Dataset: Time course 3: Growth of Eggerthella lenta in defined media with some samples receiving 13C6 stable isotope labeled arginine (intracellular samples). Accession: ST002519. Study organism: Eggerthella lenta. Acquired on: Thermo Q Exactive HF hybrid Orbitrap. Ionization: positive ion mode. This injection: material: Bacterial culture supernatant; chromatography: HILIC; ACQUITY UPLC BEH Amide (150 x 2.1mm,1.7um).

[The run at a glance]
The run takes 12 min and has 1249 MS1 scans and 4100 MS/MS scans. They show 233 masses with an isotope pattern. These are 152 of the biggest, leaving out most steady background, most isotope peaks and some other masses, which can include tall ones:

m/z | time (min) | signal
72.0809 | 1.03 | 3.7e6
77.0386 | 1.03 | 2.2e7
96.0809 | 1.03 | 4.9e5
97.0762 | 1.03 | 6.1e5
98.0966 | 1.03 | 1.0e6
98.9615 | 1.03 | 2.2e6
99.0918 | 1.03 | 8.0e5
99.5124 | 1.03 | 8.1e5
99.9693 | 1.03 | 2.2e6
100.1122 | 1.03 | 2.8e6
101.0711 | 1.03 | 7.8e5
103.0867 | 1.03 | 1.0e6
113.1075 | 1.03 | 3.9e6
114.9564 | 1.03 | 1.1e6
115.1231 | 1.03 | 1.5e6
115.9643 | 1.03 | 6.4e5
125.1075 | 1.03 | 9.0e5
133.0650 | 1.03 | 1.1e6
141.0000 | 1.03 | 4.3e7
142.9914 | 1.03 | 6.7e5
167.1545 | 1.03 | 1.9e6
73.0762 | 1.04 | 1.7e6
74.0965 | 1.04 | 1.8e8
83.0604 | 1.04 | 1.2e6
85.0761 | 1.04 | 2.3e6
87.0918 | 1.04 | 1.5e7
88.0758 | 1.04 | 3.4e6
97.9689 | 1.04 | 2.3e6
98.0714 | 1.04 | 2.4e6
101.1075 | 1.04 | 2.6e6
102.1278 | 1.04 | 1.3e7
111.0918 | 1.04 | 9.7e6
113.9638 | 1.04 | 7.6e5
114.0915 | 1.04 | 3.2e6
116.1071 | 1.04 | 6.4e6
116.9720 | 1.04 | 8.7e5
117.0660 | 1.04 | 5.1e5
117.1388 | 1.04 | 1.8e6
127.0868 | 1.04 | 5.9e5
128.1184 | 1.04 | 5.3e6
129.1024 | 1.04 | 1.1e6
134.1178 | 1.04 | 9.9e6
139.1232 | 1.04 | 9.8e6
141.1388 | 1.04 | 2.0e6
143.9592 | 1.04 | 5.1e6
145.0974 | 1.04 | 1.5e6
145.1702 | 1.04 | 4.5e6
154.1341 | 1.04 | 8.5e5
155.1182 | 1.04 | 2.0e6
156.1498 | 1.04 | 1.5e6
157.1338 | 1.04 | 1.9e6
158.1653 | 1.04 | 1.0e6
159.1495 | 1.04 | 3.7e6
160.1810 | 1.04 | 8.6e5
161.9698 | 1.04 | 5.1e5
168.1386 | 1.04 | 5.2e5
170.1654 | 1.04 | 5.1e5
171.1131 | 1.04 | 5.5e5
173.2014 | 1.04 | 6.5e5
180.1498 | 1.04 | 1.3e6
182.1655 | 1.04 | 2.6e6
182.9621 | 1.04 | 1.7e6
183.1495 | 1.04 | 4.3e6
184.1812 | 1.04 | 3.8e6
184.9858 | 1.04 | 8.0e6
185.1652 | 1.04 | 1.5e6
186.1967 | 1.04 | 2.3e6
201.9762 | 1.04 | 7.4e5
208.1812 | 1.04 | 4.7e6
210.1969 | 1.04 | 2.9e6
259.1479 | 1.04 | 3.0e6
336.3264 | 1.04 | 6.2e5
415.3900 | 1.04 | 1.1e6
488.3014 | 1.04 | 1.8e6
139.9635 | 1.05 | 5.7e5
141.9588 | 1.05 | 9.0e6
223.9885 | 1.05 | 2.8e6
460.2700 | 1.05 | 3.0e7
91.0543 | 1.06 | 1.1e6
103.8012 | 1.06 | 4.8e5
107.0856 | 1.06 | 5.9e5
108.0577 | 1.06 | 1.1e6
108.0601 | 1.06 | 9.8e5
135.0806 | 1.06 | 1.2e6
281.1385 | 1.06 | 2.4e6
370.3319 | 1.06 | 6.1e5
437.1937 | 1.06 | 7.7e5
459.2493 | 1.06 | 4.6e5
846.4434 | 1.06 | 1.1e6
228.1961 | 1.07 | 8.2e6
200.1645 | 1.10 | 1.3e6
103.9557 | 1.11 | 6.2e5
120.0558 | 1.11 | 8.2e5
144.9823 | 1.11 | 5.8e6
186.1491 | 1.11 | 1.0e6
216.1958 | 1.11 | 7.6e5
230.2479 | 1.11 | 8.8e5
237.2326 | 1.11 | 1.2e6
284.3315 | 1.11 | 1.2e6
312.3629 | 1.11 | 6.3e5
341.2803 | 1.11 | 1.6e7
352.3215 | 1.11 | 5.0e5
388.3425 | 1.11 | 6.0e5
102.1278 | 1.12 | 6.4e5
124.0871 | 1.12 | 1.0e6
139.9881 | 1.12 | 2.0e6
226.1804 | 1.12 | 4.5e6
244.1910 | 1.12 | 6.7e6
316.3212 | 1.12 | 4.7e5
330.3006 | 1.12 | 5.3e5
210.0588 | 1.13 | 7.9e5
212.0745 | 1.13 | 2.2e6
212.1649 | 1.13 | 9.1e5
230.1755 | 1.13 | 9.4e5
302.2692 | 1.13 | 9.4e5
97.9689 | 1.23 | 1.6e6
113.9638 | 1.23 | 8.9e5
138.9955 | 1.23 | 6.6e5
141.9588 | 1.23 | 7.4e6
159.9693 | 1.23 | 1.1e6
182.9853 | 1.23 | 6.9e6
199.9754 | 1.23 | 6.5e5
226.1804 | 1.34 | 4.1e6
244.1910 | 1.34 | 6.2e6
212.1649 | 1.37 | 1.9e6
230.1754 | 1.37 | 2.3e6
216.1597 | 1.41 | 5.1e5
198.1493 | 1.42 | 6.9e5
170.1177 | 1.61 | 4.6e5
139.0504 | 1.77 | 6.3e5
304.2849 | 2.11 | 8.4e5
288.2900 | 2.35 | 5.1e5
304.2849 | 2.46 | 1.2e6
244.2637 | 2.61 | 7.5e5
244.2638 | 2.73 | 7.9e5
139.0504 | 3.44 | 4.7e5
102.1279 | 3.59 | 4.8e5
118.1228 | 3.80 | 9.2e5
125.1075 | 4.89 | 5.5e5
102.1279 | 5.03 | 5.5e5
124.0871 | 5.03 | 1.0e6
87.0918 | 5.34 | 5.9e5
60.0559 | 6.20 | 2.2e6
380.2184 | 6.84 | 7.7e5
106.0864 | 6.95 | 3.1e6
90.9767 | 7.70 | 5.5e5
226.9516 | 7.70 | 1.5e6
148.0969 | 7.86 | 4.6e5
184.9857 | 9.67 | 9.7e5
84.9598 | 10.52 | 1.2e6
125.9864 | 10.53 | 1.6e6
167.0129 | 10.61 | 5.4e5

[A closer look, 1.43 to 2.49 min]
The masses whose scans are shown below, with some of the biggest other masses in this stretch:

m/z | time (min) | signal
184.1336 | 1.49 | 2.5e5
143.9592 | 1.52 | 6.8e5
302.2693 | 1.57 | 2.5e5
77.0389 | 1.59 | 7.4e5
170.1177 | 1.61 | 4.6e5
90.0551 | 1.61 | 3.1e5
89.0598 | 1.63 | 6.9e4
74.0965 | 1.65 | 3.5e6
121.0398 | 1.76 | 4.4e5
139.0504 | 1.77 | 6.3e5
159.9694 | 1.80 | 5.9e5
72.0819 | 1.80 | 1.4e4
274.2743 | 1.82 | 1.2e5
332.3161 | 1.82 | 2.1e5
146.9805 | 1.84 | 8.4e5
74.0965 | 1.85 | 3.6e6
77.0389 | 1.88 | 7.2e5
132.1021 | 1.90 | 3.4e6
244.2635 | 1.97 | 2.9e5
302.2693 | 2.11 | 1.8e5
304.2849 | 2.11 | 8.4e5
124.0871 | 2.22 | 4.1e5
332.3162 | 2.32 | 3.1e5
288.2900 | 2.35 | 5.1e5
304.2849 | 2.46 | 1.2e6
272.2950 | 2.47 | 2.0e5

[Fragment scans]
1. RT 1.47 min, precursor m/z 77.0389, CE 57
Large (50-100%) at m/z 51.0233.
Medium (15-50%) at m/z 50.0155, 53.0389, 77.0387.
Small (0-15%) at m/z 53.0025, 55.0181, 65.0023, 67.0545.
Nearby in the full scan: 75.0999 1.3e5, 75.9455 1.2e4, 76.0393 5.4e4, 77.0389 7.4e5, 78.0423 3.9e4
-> Best ion formula, uncertain: C6H5+. May be an in-source fragment.
Fragment ions: 50.0155 C4H2+•; 51.0233 C4H3+ (loss of C2H2); 77.0387 C6H5+ precursor

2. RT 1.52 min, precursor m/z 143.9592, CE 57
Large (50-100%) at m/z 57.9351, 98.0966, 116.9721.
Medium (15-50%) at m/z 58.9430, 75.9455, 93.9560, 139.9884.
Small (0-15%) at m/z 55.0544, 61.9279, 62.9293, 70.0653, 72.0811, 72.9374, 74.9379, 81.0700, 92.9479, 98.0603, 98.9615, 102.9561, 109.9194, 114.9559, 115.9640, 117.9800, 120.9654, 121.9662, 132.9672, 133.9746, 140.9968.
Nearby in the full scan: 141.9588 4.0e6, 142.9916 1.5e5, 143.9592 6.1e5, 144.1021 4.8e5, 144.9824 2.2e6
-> Likely inorganic or metal-containing ion. The spectrum may be mixed.

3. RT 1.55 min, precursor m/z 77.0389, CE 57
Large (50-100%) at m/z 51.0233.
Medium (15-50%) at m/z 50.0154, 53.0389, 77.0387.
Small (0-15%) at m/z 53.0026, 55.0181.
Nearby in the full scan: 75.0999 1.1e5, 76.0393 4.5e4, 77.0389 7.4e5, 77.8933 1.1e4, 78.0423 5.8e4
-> The ion is C6H5+. May be an in-source fragment.
Fragment ions: 50.0154 C4H2+•; 51.0233 C4H3+ (loss of C2H2); 77.0387 C6H5+ precursor

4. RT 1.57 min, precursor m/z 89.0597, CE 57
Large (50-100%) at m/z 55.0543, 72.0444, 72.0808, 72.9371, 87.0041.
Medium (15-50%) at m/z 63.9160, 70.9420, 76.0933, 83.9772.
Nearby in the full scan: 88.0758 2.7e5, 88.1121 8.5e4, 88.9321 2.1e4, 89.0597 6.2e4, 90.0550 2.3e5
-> The ion is C4H9O2+. This scan alone may not settle the call. Some main peaks are unassigned, so the spectrum may be mixed.

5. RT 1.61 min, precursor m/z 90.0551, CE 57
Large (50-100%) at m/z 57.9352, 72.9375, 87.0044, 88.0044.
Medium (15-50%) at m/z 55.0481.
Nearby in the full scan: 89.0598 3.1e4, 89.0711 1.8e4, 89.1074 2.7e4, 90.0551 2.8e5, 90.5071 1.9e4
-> The ion is C3H8NO2+. This scan alone may not settle the call. Some main peaks are unassigned, so the spectrum may be mixed.

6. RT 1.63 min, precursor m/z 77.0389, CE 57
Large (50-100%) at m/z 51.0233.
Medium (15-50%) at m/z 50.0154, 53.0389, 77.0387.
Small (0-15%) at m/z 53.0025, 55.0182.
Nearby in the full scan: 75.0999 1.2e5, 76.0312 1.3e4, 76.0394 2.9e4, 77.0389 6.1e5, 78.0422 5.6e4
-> The ion is C6H5+. May be an in-source fragment.
Fragment ions: 50.0154 C4H2+•; 51.0233 C4H3+ (loss of C2H2); 77.0387 C6H5+ precursor

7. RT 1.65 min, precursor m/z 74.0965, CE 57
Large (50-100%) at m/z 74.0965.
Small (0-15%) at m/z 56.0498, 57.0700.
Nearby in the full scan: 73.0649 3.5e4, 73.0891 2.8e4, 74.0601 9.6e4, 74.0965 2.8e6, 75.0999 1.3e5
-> Best ion formula, uncertain: C4H12N+.

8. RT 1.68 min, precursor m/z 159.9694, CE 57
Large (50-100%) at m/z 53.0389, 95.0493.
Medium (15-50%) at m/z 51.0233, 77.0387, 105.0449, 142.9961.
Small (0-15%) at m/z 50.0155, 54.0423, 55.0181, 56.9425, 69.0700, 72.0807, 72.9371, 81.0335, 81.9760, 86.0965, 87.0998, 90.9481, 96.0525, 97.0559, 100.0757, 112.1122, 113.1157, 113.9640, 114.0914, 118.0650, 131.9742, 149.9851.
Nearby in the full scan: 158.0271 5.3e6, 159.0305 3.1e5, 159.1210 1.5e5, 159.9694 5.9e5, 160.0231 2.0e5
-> No confident formula. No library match.

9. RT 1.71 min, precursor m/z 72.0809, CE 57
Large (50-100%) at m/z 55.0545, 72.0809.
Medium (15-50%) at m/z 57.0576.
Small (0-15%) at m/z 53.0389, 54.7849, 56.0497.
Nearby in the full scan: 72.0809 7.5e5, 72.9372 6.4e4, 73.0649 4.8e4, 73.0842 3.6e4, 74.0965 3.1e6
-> Likely formula C4H9N ([M+H]+, ion C4H10N+).
Fragment ions: 55.0545 C4H7+ (loss of NH3); 56.0497 C3H6N+ (loss of CH4); 72.0809 C4H10N+ precursor
Ranked candidates: 25% Pyrrolidine, C1CCNC1 as [M+H]+; 5% 1-amino-2-methylpropan-2-ol, CC(C)(O)CN as [M+H-H2O]+; 70% none of these

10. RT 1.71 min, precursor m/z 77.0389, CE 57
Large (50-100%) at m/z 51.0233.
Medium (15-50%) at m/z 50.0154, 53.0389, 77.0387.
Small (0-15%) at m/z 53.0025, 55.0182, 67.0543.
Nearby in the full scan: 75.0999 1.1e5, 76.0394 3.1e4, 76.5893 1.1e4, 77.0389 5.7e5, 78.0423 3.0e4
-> The ion is C6H5+. May be an in-source fragment.
Fragment ions: 50.0154 C4H2+•; 51.0233 C4H3+ (loss of C2H2); 77.0387 C6H5+ precursor

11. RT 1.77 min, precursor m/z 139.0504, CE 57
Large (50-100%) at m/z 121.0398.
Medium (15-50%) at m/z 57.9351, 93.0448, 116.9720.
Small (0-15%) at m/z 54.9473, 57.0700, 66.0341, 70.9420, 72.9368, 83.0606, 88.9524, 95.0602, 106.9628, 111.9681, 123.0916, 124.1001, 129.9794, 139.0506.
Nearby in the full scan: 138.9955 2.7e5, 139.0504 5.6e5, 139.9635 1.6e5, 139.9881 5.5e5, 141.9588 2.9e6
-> Likely formula C6H6N2O2 ([M+H]+, ion C6H7N2O2+).
Fragment ions: 66.0341 C4H4N+ (loss of C2H3NO2); 93.0448 C5H5N2+ (loss of CH2O2); 121.0398 C6H5N2O+ (loss of H2O); 139.0506 C6H7N2O2+ precursor
Ranked candidates for C6H6N2O2 [M+H]+: 19% Urocanic acid, O=C(O)C=Cc1cnc[nH]1; 4% 2-methanimidoyl-1H-pyrrole-3-carboxylic acid, N=Cc1[nH]ccc1C(=O)O; 3% 2-aminonicotinic acid, Nc1ncccc1C(=O)O; 74% none of these

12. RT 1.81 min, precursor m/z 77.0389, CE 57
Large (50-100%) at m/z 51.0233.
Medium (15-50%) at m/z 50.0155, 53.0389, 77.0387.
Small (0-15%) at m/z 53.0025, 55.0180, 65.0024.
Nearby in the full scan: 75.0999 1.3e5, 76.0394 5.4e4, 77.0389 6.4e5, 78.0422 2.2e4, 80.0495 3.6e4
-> The ion is C6H5+. May be an in-source fragment.
Fragment ions: 50.0155 C4H2+•; 51.0233 C4H3+ (loss of C2H2); 77.0387 C6H5+ precursor

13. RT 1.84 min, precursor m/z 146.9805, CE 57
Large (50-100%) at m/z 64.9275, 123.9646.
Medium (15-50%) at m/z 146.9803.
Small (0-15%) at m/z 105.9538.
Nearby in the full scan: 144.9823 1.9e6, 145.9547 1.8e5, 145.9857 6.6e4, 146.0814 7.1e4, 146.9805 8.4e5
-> Likely inorganic or metal-containing ion.

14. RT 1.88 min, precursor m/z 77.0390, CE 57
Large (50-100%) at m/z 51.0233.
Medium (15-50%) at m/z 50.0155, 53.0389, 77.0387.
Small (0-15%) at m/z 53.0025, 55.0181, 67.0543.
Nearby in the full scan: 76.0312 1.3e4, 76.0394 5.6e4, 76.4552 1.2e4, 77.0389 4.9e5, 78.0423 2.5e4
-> The ion is C6H5+. May be an in-source fragment.
Fragment ions: 50.0155 C4H2+•; 51.0233 C4H3+ (loss of C2H2); 77.0387 C6H5+ precursor

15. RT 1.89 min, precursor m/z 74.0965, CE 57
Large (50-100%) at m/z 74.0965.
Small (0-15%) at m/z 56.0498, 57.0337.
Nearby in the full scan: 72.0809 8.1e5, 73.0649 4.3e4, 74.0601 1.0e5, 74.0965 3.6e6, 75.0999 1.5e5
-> The ion is C4H12N+.

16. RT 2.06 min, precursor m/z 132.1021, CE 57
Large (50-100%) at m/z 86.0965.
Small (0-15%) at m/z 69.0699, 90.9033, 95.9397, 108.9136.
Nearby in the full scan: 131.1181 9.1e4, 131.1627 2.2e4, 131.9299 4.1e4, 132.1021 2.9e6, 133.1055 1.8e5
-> Likely formula C6H13NO2 ([M+H]+, ion C6H14NO2+). Likely class: Carboxylic acids and derivatives.
Fragment ions: 69.0699 C5H9+ (loss of CH5NO2); 86.0965 C5H12N+ (loss of CH2O2)
Ranked candidates for C6H13NO2 [M+H]+: 36% Leucine, CC(C)CC(N)C(=O)O; 12% Norleucine, CCCCC(N)C(=O)O; 4% Isoleucine, CCC(C)C(N)C(=O)O; 48% none of these

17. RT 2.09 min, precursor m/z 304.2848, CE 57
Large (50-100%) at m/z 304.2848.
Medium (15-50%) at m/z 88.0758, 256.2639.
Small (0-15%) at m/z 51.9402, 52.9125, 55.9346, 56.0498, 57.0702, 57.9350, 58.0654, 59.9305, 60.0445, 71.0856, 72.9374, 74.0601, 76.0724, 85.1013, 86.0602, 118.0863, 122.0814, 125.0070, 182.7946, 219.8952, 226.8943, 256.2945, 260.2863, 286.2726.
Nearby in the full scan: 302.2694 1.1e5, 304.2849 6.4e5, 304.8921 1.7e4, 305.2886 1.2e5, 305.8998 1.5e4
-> The ion is C17H38NO3+. Likely class: Organonitrogen compounds.
Fragment ions: 56.0498 C3H6N+; 57.0702 C4H9+; 58.0654 C3H8N+; 60.0445 C2H6NO+; 71.0856 C5H11+; 74.0601 C3H8NO+; 85.1013 C6H13+; 86.0602 C4H8NO+; 88.0758 C4H10NO+; 118.0863 C5H12NO2+ (loss of C12H26O); 122.0814 C4H12NO3+ (loss of C13H26); 256.2639 C16H34NO+ (loss of CH4O2); 304.2848 C17H38NO3+ precursor

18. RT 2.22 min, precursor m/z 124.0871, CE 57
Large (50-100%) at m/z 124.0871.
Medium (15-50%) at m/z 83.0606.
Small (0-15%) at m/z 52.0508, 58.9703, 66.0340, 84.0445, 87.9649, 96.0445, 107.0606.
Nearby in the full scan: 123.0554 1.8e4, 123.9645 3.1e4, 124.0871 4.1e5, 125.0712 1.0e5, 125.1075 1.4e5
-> The ion is C6H10N3+.
Fragment ions: 66.0340 C4H4N+ (loss of C2H6N2); 83.0606 C4H7N2+ (loss of C2H3N); 107.0606 C6H7N2+ (loss of NH3); 124.0871 C6H10N3+ precursor

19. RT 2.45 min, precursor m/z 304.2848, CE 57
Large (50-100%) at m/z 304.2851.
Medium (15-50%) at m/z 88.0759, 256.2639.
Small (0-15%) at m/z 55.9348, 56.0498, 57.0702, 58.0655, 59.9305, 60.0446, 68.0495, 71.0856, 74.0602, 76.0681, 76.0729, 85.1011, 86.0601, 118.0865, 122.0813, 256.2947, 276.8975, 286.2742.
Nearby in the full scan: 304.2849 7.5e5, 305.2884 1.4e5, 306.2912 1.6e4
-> The ion is C17H38NO3+. Likely class: Organonitrogen compounds.
Fragment ions: 56.0498 C3H6N+; 57.0702 C4H9+; 58.0655 C3H8N+; 60.0446 C2H6NO+; 71.0856 C5H11+; 74.0602 C3H8NO+; 88.0759 C4H10NO+; 118.0865 C5H12NO2+ (loss of C12H26O); 122.0813 C4H12NO3+ (loss of C13H26); 256.2639 C16H34NO+ (loss of CH4O2); 286.2742 C17H36NO2+ (loss of H2O); 304.2851 C17H38NO3+ precursor

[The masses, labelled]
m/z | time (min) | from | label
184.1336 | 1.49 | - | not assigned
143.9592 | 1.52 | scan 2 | probably an inorganic or metal-containing ion
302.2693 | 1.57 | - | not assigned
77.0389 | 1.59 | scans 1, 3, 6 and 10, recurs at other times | tentatively C6H5+ (perhaps background, or a peak's tail)
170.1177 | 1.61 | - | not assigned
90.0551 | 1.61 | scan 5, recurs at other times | probably C3H8NO2+ (the spectrum may be mixed) (perhaps background, or a peak's tail)
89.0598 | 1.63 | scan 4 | probably C4H9O2+ (the spectrum may be mixed)
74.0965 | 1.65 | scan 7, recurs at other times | tentatively C4H12N+ (perhaps background, or a peak's tail)
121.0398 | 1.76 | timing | probably [M+H-H2O]+ of the molecule that gives 139.0504 (C6H6N2O2)
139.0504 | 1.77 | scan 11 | probably C6H6N2O2 [M+H]+
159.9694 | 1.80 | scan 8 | not assigned
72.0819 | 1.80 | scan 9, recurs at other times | probably C4H9N [M+H]+ (perhaps background, or a peak's tail)
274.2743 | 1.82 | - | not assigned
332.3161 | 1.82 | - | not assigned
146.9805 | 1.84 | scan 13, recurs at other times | probably an inorganic or metal-containing ion (perhaps background, or a peak's tail)
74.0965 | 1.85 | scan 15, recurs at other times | probably C4H12N+ (perhaps background, or a peak's tail)
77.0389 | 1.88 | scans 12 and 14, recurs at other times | C6H5+ (perhaps background, or a peak's tail)
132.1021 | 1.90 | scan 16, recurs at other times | probably C6H13NO2 [M+H]+ (perhaps background, or a peak's tail)
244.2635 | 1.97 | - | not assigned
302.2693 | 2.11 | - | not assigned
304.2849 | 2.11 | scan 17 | C17H38NO3+
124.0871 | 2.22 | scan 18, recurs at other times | C6H10N3+ (perhaps background, or a peak's tail)
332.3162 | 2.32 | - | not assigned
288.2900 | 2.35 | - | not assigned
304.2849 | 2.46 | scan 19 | C17H38NO3+
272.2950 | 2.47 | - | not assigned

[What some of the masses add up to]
- At 1.77 min, 2 masses probably come from one molecule, C6H6N2O2: 139.0504 [M+H]+ and 121.0398 [M+H-H2O]+.